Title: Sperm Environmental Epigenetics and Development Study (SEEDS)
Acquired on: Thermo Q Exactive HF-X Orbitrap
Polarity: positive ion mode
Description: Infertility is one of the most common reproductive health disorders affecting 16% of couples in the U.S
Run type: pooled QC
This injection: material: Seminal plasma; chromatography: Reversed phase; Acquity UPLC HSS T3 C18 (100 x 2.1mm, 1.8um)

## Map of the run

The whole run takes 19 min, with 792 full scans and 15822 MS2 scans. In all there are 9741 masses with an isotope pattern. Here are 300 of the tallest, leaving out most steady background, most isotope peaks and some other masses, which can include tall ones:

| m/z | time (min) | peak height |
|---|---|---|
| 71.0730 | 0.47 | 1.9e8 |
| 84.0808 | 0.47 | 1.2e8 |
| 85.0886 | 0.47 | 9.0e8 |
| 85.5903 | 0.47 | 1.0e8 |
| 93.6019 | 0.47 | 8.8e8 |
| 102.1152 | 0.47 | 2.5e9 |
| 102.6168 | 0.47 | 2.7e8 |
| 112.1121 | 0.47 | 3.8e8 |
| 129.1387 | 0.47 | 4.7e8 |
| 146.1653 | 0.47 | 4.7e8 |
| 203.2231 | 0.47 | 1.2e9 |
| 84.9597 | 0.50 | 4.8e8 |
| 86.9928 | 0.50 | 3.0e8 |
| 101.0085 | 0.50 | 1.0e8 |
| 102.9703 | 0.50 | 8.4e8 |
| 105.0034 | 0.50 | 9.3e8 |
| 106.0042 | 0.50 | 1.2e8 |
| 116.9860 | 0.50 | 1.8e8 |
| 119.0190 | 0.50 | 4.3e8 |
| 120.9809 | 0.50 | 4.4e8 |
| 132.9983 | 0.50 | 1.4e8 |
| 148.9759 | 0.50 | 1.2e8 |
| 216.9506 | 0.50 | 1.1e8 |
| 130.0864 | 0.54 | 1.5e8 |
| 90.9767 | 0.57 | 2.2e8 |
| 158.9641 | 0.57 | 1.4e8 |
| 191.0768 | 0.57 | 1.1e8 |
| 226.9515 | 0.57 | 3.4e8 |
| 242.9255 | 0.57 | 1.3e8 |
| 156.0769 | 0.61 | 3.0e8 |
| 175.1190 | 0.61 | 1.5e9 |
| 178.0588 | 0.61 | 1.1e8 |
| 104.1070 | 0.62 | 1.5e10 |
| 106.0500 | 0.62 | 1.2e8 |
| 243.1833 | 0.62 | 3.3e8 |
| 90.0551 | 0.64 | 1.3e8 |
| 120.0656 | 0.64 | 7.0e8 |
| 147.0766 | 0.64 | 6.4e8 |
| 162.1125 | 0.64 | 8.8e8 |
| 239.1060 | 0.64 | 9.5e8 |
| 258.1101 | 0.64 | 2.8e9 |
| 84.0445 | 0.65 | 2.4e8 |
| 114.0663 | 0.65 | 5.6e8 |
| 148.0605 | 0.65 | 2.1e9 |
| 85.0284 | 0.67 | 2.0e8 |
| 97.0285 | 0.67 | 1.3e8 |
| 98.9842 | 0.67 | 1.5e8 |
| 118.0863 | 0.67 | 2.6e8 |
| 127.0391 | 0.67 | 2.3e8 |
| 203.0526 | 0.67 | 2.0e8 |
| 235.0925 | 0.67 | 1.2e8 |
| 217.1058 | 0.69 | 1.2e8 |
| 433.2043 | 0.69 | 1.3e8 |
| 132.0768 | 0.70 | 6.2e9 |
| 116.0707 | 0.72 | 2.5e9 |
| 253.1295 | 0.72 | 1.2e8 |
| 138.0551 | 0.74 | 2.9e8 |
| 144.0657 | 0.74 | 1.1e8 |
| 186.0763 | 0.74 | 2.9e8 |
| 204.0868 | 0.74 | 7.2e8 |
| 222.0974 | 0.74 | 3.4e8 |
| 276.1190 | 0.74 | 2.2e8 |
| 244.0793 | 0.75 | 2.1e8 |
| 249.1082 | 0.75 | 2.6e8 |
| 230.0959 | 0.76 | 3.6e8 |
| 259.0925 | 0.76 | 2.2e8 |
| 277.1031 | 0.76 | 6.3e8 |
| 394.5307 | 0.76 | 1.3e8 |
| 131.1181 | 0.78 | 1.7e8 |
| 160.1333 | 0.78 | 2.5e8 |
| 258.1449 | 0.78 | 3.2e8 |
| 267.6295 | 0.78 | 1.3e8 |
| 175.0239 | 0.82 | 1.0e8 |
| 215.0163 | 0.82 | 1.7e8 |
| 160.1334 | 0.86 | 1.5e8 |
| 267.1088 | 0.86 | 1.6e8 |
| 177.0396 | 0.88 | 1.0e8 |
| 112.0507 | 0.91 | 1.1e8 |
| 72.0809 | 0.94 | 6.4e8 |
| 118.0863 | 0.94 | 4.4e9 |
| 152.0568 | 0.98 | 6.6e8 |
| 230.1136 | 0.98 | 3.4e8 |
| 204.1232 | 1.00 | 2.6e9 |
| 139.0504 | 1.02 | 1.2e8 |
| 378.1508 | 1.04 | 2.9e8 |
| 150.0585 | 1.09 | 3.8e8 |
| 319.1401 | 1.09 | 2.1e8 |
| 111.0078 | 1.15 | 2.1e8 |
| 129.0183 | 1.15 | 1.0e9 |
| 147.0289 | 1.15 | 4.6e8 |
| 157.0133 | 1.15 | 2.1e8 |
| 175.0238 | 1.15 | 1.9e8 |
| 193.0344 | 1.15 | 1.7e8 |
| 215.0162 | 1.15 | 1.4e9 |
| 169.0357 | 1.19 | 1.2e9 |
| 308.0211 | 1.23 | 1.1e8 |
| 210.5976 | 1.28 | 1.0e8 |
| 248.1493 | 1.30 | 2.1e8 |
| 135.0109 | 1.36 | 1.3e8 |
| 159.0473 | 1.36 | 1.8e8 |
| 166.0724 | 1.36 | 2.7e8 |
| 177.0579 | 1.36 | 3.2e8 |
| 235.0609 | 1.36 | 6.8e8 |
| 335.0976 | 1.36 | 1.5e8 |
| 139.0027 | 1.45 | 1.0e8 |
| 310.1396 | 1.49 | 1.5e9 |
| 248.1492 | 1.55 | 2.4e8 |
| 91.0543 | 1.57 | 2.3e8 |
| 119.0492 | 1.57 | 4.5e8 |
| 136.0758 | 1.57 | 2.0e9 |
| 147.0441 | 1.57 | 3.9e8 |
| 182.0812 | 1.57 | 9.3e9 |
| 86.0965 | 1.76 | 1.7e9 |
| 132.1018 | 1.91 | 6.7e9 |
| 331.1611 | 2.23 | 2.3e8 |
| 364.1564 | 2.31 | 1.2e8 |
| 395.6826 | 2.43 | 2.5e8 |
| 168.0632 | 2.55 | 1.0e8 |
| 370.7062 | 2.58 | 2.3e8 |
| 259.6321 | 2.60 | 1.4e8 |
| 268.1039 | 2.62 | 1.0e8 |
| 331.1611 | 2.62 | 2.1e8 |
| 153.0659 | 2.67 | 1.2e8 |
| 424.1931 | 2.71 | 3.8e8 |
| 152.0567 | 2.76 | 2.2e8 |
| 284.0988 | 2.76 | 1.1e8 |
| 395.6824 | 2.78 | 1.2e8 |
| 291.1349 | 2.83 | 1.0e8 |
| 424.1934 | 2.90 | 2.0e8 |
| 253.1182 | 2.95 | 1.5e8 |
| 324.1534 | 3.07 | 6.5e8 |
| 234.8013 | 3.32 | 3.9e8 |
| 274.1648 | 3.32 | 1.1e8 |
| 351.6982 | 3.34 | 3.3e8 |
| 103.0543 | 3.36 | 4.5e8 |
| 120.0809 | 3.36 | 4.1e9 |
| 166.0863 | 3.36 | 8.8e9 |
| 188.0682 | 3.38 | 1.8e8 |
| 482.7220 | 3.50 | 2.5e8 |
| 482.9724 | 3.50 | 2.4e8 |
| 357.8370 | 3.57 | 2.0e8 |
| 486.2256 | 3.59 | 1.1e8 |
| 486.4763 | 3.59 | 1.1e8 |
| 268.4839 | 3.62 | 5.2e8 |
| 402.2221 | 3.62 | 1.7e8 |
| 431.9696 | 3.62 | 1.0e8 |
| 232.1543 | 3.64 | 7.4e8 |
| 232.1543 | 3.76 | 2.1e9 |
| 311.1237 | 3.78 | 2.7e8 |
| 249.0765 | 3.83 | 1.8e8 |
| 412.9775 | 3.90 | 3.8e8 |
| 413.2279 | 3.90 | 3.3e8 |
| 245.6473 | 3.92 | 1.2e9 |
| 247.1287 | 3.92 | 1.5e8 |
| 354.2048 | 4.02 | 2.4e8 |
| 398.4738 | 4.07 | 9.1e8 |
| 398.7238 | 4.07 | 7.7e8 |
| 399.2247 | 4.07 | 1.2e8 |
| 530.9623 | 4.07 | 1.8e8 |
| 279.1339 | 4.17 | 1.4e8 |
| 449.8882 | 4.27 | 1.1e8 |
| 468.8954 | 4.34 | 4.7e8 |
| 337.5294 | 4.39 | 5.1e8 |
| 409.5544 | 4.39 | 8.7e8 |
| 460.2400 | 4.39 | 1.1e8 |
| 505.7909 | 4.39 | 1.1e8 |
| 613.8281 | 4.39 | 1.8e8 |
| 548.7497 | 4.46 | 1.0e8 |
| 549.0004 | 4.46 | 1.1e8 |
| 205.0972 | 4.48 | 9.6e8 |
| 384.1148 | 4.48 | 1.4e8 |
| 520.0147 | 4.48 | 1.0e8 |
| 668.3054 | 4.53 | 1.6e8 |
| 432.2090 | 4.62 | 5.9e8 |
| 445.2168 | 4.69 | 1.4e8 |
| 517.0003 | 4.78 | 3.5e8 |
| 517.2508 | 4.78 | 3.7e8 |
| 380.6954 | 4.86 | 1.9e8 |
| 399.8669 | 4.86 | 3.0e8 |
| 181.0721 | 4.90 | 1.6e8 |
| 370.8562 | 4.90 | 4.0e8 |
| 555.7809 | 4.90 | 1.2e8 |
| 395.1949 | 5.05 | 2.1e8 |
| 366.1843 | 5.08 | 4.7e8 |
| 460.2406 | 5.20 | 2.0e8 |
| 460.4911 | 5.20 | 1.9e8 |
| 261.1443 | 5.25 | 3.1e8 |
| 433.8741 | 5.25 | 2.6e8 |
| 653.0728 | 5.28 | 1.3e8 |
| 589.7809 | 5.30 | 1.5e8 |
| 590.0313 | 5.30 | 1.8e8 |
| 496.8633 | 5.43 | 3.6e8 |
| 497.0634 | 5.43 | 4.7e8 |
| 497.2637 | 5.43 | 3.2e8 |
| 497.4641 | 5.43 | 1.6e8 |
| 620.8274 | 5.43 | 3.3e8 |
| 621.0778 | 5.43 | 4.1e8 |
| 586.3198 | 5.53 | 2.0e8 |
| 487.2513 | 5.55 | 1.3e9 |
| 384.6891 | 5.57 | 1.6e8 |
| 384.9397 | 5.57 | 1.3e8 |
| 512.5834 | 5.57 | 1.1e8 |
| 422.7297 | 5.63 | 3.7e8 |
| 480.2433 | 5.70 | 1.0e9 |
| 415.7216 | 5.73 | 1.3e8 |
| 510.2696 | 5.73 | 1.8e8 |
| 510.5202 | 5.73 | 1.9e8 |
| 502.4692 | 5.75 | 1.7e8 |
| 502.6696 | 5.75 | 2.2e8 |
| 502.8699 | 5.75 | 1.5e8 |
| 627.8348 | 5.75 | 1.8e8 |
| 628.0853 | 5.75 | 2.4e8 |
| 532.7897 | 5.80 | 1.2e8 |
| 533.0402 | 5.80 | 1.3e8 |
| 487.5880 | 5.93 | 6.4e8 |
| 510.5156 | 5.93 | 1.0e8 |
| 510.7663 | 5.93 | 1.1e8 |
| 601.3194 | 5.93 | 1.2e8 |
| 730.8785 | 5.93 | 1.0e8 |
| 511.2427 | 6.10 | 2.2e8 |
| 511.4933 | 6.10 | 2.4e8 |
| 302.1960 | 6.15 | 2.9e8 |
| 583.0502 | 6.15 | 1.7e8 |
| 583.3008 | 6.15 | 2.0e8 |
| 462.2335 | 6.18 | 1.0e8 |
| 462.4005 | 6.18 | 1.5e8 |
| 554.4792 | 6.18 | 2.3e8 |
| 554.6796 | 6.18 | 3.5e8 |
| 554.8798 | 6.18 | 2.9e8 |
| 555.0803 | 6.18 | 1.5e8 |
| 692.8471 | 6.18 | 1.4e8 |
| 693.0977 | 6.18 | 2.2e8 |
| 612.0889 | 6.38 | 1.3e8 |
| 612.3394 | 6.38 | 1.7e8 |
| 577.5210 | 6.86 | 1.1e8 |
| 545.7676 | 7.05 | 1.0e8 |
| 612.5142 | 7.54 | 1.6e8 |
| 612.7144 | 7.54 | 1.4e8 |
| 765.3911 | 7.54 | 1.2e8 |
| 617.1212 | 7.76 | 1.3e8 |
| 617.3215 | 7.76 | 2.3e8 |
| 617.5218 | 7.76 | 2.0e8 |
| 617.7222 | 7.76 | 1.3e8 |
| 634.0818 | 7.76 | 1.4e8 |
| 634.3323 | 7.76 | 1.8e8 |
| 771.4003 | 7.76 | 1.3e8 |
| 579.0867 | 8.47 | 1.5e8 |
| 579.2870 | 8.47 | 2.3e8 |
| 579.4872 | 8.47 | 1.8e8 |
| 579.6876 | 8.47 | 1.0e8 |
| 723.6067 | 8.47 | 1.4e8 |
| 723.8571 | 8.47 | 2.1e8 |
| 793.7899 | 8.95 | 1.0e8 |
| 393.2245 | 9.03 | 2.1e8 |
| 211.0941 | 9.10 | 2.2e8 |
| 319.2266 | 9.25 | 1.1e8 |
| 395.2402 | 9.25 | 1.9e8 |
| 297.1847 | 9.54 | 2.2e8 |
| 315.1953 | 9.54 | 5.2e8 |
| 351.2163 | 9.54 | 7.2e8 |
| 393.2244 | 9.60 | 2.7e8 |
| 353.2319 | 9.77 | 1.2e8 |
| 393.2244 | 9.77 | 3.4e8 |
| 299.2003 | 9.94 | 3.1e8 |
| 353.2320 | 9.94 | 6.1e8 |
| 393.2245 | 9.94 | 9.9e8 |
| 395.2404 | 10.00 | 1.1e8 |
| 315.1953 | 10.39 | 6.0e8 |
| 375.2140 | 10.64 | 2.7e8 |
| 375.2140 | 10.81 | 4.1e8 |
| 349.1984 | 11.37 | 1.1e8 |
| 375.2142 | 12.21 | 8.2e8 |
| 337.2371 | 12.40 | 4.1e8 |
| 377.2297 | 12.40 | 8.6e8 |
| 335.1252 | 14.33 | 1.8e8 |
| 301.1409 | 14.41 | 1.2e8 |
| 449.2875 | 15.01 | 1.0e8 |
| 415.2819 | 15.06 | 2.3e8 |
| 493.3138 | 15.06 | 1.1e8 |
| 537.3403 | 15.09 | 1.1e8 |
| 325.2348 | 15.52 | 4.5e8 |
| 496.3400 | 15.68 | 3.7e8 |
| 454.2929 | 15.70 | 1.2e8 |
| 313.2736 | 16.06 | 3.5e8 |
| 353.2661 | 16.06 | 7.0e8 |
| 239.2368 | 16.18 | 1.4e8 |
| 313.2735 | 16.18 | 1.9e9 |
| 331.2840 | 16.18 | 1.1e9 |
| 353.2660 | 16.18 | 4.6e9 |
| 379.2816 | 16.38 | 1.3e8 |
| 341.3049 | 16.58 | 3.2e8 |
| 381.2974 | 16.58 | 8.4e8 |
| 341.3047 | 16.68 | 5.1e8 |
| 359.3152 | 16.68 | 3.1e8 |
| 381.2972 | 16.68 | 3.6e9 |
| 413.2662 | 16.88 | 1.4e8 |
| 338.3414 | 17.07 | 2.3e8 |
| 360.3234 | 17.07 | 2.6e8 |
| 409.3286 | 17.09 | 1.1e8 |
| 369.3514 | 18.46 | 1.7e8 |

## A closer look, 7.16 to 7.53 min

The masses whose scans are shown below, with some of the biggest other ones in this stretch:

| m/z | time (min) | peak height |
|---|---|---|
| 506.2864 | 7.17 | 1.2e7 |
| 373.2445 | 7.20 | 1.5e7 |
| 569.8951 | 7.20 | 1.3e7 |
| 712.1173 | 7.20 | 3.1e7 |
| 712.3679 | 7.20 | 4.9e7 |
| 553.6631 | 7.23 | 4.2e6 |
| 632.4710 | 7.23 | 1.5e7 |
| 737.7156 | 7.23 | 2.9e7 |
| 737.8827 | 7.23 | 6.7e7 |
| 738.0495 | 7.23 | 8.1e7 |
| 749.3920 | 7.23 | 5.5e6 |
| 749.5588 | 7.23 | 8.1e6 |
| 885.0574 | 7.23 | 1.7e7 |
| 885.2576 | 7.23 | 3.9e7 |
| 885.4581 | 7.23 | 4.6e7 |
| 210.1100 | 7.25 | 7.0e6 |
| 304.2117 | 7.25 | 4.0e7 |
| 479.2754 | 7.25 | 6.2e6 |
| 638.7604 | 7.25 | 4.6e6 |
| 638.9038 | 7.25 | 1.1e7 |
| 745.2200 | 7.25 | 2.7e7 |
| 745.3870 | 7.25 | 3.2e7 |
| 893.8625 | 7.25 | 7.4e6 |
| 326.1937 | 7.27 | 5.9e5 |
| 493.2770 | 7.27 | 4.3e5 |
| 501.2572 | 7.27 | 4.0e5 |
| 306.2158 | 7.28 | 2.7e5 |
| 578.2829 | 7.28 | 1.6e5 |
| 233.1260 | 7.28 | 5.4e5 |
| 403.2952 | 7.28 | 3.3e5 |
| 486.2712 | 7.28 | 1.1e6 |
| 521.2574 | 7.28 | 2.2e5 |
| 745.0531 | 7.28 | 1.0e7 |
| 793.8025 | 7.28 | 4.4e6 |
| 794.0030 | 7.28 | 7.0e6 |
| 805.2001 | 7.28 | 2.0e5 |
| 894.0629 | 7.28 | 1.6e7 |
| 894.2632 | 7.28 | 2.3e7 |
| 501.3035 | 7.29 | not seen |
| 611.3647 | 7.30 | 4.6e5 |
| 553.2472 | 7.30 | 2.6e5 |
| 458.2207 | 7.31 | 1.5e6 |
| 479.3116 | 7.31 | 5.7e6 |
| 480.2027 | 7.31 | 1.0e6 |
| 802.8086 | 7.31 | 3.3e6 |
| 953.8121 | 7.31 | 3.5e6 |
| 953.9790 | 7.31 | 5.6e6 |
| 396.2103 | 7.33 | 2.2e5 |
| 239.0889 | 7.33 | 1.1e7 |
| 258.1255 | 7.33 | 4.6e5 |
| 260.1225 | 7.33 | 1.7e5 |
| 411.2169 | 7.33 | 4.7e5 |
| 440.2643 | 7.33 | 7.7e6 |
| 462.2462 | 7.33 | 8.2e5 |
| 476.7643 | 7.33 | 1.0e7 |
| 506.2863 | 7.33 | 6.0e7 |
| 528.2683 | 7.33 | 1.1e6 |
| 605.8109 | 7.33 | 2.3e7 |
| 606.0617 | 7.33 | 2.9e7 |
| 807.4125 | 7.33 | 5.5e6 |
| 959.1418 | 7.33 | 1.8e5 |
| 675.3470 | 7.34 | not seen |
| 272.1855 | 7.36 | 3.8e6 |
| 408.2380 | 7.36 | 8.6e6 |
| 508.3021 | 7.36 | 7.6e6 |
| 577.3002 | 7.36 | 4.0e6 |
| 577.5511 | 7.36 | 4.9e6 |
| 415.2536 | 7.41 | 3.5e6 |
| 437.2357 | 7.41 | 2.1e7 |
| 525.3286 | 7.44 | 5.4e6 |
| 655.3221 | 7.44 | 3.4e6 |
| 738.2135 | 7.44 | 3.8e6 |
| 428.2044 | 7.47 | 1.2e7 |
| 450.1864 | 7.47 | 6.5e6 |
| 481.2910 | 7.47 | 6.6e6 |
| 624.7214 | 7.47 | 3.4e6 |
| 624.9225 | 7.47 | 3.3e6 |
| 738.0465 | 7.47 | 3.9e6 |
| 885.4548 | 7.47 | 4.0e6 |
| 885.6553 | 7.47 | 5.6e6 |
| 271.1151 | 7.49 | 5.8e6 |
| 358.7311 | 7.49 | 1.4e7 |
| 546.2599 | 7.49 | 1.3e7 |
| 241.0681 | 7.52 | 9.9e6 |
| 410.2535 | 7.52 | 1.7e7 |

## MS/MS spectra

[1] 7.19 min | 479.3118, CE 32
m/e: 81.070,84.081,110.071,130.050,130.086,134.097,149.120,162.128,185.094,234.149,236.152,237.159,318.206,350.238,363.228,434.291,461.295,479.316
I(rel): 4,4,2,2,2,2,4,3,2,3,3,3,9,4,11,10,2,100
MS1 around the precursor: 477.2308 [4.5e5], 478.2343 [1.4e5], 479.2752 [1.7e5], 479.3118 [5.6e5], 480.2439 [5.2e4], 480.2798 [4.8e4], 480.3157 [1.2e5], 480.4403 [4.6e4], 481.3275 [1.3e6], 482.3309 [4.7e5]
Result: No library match. No confident formula. Neutral losses: CH3NO to 434.291. Low-mass fragments fit 162.128 C11H16N+, 134.097 C9H12N+, 130.050 C5H8NO3+, 84.081 C5H10N+, 81.070 C6H9+.

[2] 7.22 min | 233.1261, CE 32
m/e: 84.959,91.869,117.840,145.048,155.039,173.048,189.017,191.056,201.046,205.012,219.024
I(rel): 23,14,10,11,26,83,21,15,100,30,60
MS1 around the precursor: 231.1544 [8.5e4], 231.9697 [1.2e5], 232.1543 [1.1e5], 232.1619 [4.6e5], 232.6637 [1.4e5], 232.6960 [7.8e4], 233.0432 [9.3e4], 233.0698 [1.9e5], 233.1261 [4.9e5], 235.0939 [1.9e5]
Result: Ion formula C11H18N2NaO2+; adduct and structure open. Another ion of the same compound would help confirm this. Some main peaks are unassigned, so the spectrum may be mixed. The spectrum may be mixed.

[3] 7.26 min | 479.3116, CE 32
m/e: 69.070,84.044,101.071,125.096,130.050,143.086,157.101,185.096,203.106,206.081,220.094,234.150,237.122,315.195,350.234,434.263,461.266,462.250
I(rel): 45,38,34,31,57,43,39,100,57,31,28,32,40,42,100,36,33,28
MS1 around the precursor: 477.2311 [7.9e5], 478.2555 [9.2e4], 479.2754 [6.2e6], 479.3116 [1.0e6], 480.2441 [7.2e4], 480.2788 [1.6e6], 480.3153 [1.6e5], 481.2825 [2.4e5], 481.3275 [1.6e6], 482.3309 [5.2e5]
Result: Ion formula C26H43N2O6+; adduct and structure open. This scan alone may not settle the call. (p = 0.91) The spectrum may be mixed.
Annotated peaks: 69.070: C5H9+; 84.044: C4H6NO+; 101.071: C4H9N2O+; 125.096: C8H13O+; 130.050: C5H8NO3+; 143.086: C11H11+; 157.101: C12H13+; 185.096: C13H13O+; 203.106: C13H15O2+; 206.081: C11H12NO3+; 315.195: C20H27O3+; 350.234: C20H32NO4+

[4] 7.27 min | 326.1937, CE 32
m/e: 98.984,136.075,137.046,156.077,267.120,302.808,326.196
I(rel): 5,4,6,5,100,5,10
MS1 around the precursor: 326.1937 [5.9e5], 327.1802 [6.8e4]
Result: Ion formula C15H29NNaO5+; adduct and structure open. Another ion of the same compound would help confirm this. (p = 0.92).
Annotated peaks: 267.120: C12H20NaO5+ loss of C3H9N; 326.196: C15H29NNaO5+ precursor

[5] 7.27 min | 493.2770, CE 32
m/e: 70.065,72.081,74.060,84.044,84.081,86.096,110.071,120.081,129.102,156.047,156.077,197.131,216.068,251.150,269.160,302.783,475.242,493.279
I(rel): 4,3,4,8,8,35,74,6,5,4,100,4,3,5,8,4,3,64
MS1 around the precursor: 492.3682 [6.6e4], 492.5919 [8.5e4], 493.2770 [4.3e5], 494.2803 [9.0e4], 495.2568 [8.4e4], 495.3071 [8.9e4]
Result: Tentative composition C23H37N6O6+. (p = 0.54).
Annotated peaks: 74.060: C3H8NO+; 84.044: C4H6NO+; 84.081: C5H10N+; 86.096: C5H12N+; 110.071: C5H8N3+; 120.081: C8H10N+; 129.102: C6H13N2O+; 156.077: C6H10N3O2+; 493.279: C23H37N6O6+ precursor

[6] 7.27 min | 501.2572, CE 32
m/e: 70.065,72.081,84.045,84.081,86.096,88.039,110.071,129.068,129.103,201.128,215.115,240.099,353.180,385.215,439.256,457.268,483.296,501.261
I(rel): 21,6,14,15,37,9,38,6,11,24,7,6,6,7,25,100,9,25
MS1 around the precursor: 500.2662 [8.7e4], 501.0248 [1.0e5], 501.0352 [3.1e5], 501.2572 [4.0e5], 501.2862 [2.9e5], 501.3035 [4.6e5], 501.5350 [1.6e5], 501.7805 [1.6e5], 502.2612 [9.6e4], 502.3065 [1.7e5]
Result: Tentative composition C25H38N2NaO7+. Another ion of the same compound would help confirm this. (p = 0.79) The spectrum may be mixed.
Annotated peaks: 70.065: C4H8N+; 72.081: C4H10N+; 84.045: C4H6NO+; 84.081: C5H10N+; 86.096: C5H12N+; 88.039: C3H6NO2+; 129.103: C6H13N2O+; 201.128: C14H17O+; 215.115: C11H16N2NaO+; 439.256: C24H36N2NaO4+ loss of CH2O3; 457.268: C24H38N2NaO5+ loss of CO2; 501.261: C25H38N2NaO7+ precursor

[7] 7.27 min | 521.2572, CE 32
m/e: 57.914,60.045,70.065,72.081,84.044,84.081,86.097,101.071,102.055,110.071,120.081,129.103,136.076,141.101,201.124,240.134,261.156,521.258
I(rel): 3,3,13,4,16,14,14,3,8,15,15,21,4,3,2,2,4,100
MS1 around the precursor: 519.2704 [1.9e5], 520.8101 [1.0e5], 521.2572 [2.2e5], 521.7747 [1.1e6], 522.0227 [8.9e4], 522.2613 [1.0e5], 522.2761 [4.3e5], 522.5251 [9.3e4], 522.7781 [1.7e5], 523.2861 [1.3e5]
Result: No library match. No confident formula. Low-mass fragments fit 136.076 C8H10NO+, 129.103 C6H13N2O+, 120.081 C8H10N+, 110.071 C5H8N3+, 102.055 C4H8NO2+, 101.071 C4H9N2O+, 86.097 C5H12N+, 84.081 C5H10N+, 84.044 C4H6NO+, 72.081 C4H10N+, 70.065 C4H8N+, 60.045 C2H6NO+. The spectrum may be mixed.

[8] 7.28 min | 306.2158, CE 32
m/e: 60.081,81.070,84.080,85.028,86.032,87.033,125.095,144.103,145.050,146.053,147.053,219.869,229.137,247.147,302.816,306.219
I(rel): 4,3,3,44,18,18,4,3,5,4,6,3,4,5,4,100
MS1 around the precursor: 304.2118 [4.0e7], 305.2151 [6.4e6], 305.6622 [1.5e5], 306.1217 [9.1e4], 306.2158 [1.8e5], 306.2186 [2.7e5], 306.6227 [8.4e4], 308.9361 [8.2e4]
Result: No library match. No confident formula. Low-mass fragments fit 85.028 C4H5O2+, 84.080 C5H10N+, 81.070 C6H9+, 60.081 C3H10N+. The spectrum may be mixed.

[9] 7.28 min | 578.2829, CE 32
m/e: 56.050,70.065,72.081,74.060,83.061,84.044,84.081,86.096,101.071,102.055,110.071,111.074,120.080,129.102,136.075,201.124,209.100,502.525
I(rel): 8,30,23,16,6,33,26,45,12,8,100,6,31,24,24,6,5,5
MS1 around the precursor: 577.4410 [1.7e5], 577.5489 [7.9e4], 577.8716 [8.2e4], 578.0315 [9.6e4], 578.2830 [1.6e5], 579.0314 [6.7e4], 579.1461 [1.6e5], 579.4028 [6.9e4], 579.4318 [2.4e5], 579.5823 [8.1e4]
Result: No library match. Formula candidates: C27H40N5O9+ 0.11. Low-mass fragments fit 120.080 C8H10N+, 110.071 C5H8N3+, 102.055 C4H8NO2+, 101.071 C4H9N2O+, 86.096 C5H12N+, 84.081 C5H10N+, 84.044 C4H6NO+, 83.061 C4H7N2+, 74.060 C3H8NO+, 72.081 C4H10N+, 70.065 C4H8N+, 56.050 C3H6N+. The spectrum may be mixed.

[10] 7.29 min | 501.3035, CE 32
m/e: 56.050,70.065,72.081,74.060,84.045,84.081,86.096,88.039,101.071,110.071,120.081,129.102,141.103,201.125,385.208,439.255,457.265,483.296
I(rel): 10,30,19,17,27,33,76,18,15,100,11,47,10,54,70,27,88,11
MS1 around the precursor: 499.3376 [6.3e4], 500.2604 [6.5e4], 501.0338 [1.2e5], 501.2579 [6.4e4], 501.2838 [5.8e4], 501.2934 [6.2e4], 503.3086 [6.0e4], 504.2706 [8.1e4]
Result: C22H41N6O7+; most likely C22H40N6O7 as [M+H]+. No structure assigned. This scan alone may not settle the call. (p = 0.86).
Annotated peaks: 56.050: C3H6N+; 70.065: C4H8N+; 72.081: C4H10N+; 74.060: C3H8NO+; 84.045: C4H6NO+; 84.081: C5H10N+; 86.096: C5H12N+; 88.039: C3H6NO2+; 101.071: C4H9N2O+; 110.071: C5H8N3+; 120.081: C8H10N+; 129.102: C6H13N2O+; 141.103: C7H13N2O+; 385.208: C17H29N4O6+; 439.255: C21H35N4O6+ loss of CH6N2O; 457.265: C21H37N4O7+ loss of CH4N2

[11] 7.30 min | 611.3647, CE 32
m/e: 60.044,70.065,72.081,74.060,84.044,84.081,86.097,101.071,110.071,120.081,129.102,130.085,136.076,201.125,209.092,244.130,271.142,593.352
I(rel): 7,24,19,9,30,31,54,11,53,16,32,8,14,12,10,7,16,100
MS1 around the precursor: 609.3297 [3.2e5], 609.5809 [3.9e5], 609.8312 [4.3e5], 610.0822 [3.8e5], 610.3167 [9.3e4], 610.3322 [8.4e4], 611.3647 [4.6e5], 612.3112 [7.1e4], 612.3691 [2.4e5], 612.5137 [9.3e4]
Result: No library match. No confident formula. Low-mass fragments fit 136.076 C8H10NO+, 129.102 C6H13N2O+, 120.081 C8H10N+, 110.071 C5H8N3+, 101.071 C4H9N2O+, 86.097 C5H12N+, 84.081 C5H10N+, 84.044 C4H6NO+, 74.060 C3H8NO+, 72.081 C4H10N+, 70.065 C4H8N+, 60.044 C2H6NO+.

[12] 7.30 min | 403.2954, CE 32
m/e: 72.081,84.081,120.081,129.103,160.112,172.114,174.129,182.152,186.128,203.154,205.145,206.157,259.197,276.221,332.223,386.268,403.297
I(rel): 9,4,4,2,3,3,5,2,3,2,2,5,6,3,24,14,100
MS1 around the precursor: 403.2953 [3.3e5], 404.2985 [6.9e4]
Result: Ion formula C24H39N2O3+; adduct and structure open. (p = 0.91).
Annotated peaks: 72.081: C4H10N+; 84.081: C5H10N+; 120.081: C8H10N+; 129.103: C6H13N2O+; 160.112: C11H14N+; 186.128: C13H16N+; 203.154: C13H19N2+; 332.223: C20H30NO3+ loss of C4H9N; 386.268: C24H36NO3+ loss of NH3; 403.297: C24H39N2O3+ precursor

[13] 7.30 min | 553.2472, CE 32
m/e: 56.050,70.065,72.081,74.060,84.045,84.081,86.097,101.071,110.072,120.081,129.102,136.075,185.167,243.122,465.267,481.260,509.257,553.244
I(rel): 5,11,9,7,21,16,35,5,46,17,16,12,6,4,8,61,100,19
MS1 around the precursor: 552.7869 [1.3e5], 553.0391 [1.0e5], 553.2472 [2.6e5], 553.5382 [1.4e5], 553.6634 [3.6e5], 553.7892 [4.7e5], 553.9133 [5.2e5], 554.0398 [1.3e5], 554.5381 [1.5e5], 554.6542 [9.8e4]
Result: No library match. No confident formula. Neutral losses: CO2 to 509.257. Low-mass fragments fit 120.081 C8H10N+, 110.072 C5H8N3+, 86.097 C5H12N+, 84.081 C5H10N+, 84.045 C4H6NO+, 74.060 C3H8NO+, 72.081 C4H10N+, 70.065 C4H8N+, 56.050 C3H6N+. The spectrum may be mixed.

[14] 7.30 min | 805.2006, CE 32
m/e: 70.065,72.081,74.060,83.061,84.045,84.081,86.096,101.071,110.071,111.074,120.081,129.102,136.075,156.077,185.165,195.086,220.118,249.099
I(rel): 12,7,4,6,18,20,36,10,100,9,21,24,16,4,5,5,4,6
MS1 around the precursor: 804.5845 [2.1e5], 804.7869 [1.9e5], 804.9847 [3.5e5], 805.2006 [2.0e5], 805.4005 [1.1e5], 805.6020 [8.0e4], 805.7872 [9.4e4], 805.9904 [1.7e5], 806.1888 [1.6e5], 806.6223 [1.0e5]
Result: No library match. No confident formula. Low-mass fragments fit 129.102 C6H13N2O+, 120.081 C8H10N+, 110.071 C5H8N3+, 101.071 C4H9N2O+, 86.096 C5H12N+, 84.081 C5H10N+, 84.045 C4H6NO+, 83.061 C4H7N2+, 72.081 C4H10N+, 70.065 C4H8N+. The spectrum may be mixed.

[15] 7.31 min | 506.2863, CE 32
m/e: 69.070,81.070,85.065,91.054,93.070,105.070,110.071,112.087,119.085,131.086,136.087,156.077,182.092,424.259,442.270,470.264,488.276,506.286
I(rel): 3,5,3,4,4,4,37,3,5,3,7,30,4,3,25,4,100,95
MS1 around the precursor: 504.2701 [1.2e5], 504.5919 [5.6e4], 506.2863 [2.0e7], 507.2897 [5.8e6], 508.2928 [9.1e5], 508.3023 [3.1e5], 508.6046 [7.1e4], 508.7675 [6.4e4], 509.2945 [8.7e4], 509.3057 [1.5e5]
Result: C26H40N3O7+; most likely C26H39N3O7 as [M+H]+. No structure assigned. (p = 0.80).
Annotated peaks: 81.070: C6H9+; 105.070: C8H9+; 110.071: C5H8N3+; 119.085: C9H11+; 136.087: C7H10N3+; 156.077: C6H10N3O2+; 182.092: C8H12N3O2+; 442.270: C25H36N3O4+ loss of CH2O2 + H2O; 488.276: C26H38N3O6+ loss of H2O; 506.286: C26H40N3O7+ precursor

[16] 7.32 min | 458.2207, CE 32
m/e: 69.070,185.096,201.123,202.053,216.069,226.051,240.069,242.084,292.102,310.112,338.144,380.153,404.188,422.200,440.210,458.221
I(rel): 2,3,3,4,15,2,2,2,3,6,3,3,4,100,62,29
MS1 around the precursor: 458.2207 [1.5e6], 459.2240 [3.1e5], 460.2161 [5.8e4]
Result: Tentative composition C22H36NO7S+. (p = 0.51).
Annotated peaks: 216.069: C9H14NO3S+; 310.112: C15H20NO4S+; 422.200: C22H32NO5S+ loss of 2 H2O; 440.210: C22H34NO6S+ loss of H2O; 458.221: C22H36NO7S+ precursor

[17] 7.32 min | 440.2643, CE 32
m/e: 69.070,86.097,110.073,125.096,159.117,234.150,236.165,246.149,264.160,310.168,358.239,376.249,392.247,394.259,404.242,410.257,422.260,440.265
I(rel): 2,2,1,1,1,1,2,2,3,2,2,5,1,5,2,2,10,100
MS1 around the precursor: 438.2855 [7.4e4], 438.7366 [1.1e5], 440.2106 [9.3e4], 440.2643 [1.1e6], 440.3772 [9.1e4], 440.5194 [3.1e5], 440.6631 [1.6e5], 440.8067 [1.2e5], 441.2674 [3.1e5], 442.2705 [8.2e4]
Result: Ion formula C23H38NO7+; adduct and structure open. (p = 0.93).
Annotated peaks: 69.070: C5H9+; 86.097: C5H12N+; 125.096: C8H13O+; 159.117: C12H15+; 234.150: C14H20NO2+; 236.165: C14H22NO2+; 246.149: C15H20NO2+; 264.160: C15H22NO3+; 358.239: C22H32NO3+; 376.249: C22H34NO4+ loss of CH2O2 + H2O; 394.259: C22H36NO5+ loss of CH2O2; 404.242: C23H34NO5+ loss of 2 H2O; 440.265: C23H38NO7+ precursor

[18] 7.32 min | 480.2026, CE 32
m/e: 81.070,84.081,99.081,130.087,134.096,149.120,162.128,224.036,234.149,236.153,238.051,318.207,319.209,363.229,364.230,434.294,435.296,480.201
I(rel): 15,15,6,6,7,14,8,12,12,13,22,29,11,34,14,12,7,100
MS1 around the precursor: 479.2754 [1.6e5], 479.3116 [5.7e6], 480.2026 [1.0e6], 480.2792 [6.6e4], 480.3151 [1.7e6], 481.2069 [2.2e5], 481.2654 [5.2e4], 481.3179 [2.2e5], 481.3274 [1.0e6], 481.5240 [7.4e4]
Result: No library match. No confident formula. Low-mass fragments fit 162.128 C11H16N+, 134.096 C9H12N+, 130.087 C6H12NO2+, 99.081 C6H11O+, 84.081 C5H10N+, 81.070 C6H9+. The spectrum may be mixed.

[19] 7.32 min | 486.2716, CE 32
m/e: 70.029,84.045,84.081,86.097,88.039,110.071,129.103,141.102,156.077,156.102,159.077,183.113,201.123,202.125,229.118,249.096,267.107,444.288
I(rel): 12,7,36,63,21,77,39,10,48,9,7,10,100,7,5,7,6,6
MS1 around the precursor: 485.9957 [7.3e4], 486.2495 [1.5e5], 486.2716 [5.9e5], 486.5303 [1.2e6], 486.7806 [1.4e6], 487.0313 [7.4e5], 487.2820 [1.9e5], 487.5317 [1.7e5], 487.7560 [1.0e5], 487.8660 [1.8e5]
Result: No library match. Formula candidates: C25H36N5O5+ 0.08. Low-mass fragments fit 159.077 C6H11N2O3+, 156.102 C8H14NO2+, 156.077 C6H10N3O2+, 141.102 C7H13N2O+, 129.103 C6H13N2O+, 110.071 C5H8N3+, 88.039 C3H6NO2+, 86.097 C5H12N+, 84.081 C5H10N+, 84.045 C4H6NO+, 70.029 C3H4NO+. The spectrum may be mixed.

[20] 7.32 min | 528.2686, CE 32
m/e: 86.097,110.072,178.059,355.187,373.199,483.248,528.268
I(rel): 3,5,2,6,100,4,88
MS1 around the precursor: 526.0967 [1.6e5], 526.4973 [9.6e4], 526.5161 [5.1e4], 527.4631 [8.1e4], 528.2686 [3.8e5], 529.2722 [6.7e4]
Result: Elutes with scan 15, and together they fit one molecule, C26H39N3O7, as [M+H]+ there and [M+Na]+ here. So this ion is probably C26H39N3NaO7+.
Annotated peaks: 110.072: C5H8N3+; 483.248: C25H36N2NaO6+ loss of CH3NO; 528.268: C26H39N3NaO7+ precursor
Ranked candidates for C26H39N3O7 [M+Na]+: CCCCCC(O)C=CC1C(CC=CCCCC(=O)O)C(=O)CC1(O)n1cnc(CC(N)C(=O)O)c1 (0.28); other (0.72)

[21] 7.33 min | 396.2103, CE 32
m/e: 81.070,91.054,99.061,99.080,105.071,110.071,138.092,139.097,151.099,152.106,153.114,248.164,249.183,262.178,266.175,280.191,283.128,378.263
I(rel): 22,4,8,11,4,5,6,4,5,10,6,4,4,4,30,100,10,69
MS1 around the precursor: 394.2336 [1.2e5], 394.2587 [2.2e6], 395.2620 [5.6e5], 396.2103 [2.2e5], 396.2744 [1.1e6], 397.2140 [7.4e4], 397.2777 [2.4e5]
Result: C17H31N3NaO6+; most likely C17H31N3O6 as [M+Na]+. No structure assigned. This scan alone may not settle the call. (p = 0.93) The spectrum may be mixed.
Annotated peaks: 81.070: C6H9+; 91.054: C7H7+; 110.071: C5H8N3+; 138.092: C8H12NO+; 152.106: C9H14NO+; 248.164: C15H22NO2+; 262.178: C14H25NNaO2+; 266.175: C15H24NO3+; 280.191: C16H26NO3+

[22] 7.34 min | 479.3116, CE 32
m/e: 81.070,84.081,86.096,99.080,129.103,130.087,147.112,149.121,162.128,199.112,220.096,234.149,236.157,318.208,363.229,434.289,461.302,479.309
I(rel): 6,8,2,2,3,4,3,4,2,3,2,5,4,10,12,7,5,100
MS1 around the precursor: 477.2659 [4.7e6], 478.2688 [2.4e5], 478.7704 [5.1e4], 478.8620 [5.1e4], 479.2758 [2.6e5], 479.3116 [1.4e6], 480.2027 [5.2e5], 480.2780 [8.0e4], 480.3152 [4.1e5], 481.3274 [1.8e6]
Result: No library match. Formula candidates: C26H43N2O6+ 0.84. Assuming C26H43N2O6+: fragments: 461.302 C26H41N2O5+, 434.289 C25H40NO5+, 363.229 C20H31N2O4+, 234.149 C14H20NO2+, 220.096 C12H14NO3+, 199.112 C14H15O+, 162.128 C11H16N+, 130.087 C6H12NO2+, 129.103 C6H13N2O+, 99.080 C6H11O+, 86.096 C5H12N+, 84.081 C5H10N+, 81.070 C6H9+. Neutral losses: H2O to 461.302, CH3NO to 434.289.

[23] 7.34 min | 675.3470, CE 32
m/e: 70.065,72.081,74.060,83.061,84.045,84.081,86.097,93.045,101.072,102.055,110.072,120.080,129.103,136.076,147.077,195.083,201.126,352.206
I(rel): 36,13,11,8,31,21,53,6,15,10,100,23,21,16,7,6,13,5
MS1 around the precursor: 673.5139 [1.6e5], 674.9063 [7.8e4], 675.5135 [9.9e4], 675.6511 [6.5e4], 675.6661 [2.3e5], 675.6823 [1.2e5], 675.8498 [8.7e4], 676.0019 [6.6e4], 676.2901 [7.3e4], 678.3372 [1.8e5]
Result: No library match. No confident formula. Low-mass fragments fit 136.076 C8H10NO+, 120.080 C8H10N+, 110.072 C5H8N3+, 102.055 C4H8NO2+, 101.072 C4H9N2O+, 86.097 C5H12N+, 84.081 C5H10N+, 84.045 C4H6NO+, 83.061 C4H7N2+, 74.060 C3H8NO+, 72.081 C4H10N+, 70.065 C4H8N+.

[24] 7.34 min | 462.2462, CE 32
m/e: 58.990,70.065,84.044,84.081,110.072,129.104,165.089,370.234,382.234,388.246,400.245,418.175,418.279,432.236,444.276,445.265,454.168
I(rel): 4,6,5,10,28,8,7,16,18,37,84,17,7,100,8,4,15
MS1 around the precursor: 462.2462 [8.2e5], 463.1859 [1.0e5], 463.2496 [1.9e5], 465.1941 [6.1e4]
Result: Tentative composition C23H37NNaO7+. Another ion of the same compound would help confirm this. (p = 0.85).
Annotated peaks: 70.065: C4H8N+; 84.044: C4H6NO+; 84.081: C5H10N+; 165.089: C8H14NaO2+; 388.246: C21H35NNaO4+ loss of C2H2O3; 400.245: C22H35NNaO4+ loss of CH2O3; 432.236: C22H35NNaO6+ loss of CH2O

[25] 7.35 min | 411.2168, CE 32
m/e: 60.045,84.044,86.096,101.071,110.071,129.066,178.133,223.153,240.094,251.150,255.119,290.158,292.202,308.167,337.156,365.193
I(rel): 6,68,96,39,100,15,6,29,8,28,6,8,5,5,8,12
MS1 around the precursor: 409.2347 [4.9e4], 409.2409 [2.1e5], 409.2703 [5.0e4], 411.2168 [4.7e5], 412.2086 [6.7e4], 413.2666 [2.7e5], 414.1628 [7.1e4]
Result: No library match. No confident formula. Low-mass fragments fit 129.066 C5H9N2O2+, 110.071 C5H8N3+, 101.071 C4H9N2O+, 86.096 C5H12N+, 84.044 C4H6NO+, 60.045 C2H6NO+.

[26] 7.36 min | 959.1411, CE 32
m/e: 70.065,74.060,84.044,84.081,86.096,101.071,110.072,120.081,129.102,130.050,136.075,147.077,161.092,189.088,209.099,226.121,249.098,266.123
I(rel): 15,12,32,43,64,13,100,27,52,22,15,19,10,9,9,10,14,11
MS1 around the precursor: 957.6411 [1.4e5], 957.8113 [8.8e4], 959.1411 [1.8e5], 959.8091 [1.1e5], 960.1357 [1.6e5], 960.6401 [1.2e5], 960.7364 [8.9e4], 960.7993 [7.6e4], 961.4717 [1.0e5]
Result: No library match. No confident formula. Low-mass fragments fit 161.092 C6H13N2O3+, 130.050 C5H8NO3+, 129.102 C6H13N2O+, 120.081 C8H10N+, 110.072 C5H8N3+, 101.071 C4H9N2O+, 86.096 C5H12N+, 84.081 C5H10N+, 84.044 C4H6NO+, 74.060 C3H8NO+, 70.065 C4H8N+.

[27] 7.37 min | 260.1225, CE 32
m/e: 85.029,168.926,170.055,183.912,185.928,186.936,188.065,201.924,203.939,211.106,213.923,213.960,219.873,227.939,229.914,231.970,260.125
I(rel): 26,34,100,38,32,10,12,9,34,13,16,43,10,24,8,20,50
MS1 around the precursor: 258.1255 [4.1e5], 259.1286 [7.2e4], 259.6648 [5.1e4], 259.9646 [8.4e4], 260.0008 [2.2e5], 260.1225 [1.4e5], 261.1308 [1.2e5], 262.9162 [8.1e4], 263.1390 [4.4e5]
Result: Tentative composition C13H21ClNO2+. What was isolated is the M+2 isotope of that ion. The spectrum may be mixed.

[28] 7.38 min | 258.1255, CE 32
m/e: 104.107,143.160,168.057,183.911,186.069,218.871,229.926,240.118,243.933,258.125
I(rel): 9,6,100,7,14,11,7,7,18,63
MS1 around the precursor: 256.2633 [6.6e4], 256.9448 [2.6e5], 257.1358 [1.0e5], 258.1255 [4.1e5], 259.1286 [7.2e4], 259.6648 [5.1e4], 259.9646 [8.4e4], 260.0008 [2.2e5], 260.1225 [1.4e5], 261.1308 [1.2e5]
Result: C13H21ClNO2+; most likely C13H20ClNO2 as [M+H]+. No structure assigned. (p = 0.90). Likely class: Benzene and substituted derivatives. This scan alone may not settle the call.
Annotated peaks: 104.107: C5H14NO+; 168.057: C9H11ClN+ loss of C4H10O2; 186.069: C9H13ClNO+ loss of C4H8O; 258.125: C13H21ClNO2+ precursor
Ranked candidates for C13H20ClNO2 [M+H]+: CC(NC(C)(C)CO)C(O)c1ccc(Cl)cc1 (0.12); CC(NC(C)(C)CO)C(O)c1cccc(Cl)c1 (0.10); other (0.78)

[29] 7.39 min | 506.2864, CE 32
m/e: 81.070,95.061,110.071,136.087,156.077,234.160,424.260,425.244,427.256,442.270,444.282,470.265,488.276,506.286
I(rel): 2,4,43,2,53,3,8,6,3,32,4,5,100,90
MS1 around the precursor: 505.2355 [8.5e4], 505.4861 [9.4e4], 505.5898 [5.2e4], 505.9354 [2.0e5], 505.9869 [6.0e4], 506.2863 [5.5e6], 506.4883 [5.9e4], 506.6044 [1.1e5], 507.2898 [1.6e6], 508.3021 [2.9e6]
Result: C26H40N3O7+; most likely C26H39N3O7 as [M+H]+. No structure assigned. (p = 0.80).
Annotated peaks: 110.071: C5H8N3+; 156.077: C6H10N3O2+; 424.260: C25H34N3O3+; 425.244: C25H33N2O4+; 442.270: C25H36N3O4+ loss of CH2O2 + H2O; 470.265: C26H36N3O5+ loss of 2 H2O; 488.276: C26H38N3O6+ loss of H2O; 506.286: C26H40N3O7+ precursor

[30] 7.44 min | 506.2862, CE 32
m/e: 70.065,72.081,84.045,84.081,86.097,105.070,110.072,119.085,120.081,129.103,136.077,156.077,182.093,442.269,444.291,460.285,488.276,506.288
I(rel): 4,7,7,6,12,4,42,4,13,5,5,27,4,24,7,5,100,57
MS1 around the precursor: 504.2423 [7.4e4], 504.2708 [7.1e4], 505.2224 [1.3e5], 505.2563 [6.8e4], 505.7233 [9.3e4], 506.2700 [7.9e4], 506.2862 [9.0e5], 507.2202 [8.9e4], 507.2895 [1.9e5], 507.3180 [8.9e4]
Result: C26H40N3O7+; most likely C26H39N3O7 as [M+H]+. No structure assigned. (p = 0.78).
Annotated peaks: 72.081: C4H10N+; 84.045: C4H6NO+; 84.081: C5H10N+; 86.097: C5H12N+; 110.072: C5H8N3+; 120.081: C8H10N+; 129.103: C6H13N2O+; 156.077: C6H10N3O2+; 442.269: C25H36N3O4+ loss of CH2O2 + H2O; 488.276: C26H38N3O6+ loss of H2O; 506.288: C26H40N3O7+ precursor

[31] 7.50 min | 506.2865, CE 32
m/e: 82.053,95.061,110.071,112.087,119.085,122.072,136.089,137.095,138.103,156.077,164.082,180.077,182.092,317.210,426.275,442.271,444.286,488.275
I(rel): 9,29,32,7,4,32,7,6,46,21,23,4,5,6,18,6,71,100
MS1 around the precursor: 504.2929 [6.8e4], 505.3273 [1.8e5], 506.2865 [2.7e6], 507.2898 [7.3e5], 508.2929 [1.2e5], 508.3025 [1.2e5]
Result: C26H40N3O7+; most likely C26H39N3O7 as [M+H]+. No structure assigned. (p = 0.77).
Annotated peaks: 95.061: C5H7N2+; 110.071: C5H8N3+; 112.087: C5H10N3+; 119.085: C9H11+; 122.072: C6H8N3+; 138.103: C7H12N3+; 156.077: C6H10N3O2+; 164.082: C8H10N3O+; 180.077: C8H10N3O2+; 182.092: C8H12N3O2+; 426.275: C25H36N3O3+ loss of CH4O4; 442.271: C25H36N3O4+ loss of CH2O2 + H2O; 444.286: C25H38N3O4+ loss of CH2O3; 488.275: C26H38N3O6+ loss of H2O

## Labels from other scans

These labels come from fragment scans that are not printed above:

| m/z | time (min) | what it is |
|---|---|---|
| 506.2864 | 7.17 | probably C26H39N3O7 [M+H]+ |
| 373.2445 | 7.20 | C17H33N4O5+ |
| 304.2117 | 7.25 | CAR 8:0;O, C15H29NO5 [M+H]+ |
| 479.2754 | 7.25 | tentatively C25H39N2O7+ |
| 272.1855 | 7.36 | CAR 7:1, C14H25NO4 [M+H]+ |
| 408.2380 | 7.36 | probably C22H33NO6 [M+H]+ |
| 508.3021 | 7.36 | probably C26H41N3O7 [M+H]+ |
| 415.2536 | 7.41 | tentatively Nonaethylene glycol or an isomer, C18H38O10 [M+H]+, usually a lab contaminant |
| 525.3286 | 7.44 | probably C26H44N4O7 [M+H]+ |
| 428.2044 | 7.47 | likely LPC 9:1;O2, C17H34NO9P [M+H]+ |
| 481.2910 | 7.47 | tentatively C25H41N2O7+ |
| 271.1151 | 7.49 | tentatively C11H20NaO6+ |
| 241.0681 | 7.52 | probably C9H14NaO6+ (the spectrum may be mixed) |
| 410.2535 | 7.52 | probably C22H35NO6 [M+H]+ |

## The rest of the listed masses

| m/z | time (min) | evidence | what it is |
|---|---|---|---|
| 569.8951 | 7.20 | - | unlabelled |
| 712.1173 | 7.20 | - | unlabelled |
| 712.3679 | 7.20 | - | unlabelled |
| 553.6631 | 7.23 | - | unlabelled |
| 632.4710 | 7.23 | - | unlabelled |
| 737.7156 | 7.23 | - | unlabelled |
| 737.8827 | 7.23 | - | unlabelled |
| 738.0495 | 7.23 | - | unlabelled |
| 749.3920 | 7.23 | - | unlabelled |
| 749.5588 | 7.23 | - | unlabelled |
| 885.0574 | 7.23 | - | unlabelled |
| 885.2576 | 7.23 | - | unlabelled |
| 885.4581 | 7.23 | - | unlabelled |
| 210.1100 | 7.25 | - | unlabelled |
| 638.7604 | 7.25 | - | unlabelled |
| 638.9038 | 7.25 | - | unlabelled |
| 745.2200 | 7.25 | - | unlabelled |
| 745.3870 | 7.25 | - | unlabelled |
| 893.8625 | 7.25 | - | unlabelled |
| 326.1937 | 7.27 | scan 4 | probably C15H29NNaO5+ |
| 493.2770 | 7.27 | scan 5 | tentatively C23H37N6O6+ |
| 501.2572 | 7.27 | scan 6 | tentatively C25H38N2NaO7+ (the spectrum may be mixed) |
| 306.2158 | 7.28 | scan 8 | unlabelled |
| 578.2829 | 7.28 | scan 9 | unlabelled |
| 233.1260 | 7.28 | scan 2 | probably C11H18N2NaO2+ (the spectrum may be mixed) |
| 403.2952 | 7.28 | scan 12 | C24H39N2O3+ |
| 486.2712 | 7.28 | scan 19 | unlabelled |
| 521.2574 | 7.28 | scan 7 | unlabelled |
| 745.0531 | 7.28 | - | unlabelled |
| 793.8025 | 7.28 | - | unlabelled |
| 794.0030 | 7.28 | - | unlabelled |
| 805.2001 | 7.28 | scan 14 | unlabelled |
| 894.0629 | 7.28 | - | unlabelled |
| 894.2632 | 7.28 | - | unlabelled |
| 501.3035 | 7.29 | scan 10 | probably C22H40N6O7 [M+H]+ (not in the survey scan, so doubtful) |
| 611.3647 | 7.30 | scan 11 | unlabelled |
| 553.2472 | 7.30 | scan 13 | unlabelled |
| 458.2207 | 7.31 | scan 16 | tentatively C22H36NO7S+ |
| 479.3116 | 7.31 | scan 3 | probably C26H43N2O6+ (the spectrum may be mixed) |
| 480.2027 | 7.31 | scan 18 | unlabelled |
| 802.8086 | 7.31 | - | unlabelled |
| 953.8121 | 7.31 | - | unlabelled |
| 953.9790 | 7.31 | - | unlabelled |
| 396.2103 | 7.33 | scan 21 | probably C17H31N3O6 [M+Na]+ (the spectrum may be mixed) |
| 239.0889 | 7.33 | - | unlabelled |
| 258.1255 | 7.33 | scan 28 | probably C13H20ClNO2 [M+H]+ |
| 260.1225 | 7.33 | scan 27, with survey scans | probably an isotope peak of 258.1255 |
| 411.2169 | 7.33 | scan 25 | unlabelled |
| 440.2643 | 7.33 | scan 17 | C23H38NO7+ |
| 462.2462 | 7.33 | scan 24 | tentatively C23H37NNaO7+ |
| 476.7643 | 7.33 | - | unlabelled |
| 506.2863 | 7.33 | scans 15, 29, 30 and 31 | probably C26H39N3O7 [M+H]+ |
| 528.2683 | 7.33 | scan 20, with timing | probably [M+Na]+ of the molecule that gives 506.2863 (C26H39N3O7) |
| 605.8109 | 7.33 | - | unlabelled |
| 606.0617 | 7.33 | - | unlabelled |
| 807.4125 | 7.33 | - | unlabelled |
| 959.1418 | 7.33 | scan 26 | unlabelled |
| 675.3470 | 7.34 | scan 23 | unlabelled |
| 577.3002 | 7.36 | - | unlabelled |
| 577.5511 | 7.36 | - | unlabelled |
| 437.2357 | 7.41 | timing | probably [M+Na]+ of the molecule that gives 415.2536 (tentatively Nonaethylene glycol or an isomer), usually a lab contaminant |
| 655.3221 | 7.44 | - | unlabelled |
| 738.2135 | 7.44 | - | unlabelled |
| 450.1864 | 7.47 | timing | probably [M+Na]+ of the molecule that gives 428.2044 (likely LPC 9:1;O2) |
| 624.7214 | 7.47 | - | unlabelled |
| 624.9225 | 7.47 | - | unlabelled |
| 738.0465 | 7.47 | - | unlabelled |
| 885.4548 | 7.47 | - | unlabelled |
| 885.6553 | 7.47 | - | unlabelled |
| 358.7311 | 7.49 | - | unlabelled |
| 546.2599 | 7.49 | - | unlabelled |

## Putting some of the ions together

- At 7.33 min, 2 masses probably come from one molecule, C26H39N3O7: 506.2863 [M+H]+ and 528.2683 [M+Na]+.
- At 7.41 min, 2 masses probably come from one molecule, tentatively Nonaethylene glycol or an isomer (C18H38O10), usually a lab contaminant: 415.2536 [M+H]+ and 437.2357 [M+Na]+.
- At 7.47 min, 2 masses probably come from one molecule, likely LPC 9:1;O2 (C17H34NO9P): 428.2044 [M+H]+ and 450.1864 [M+Na]+.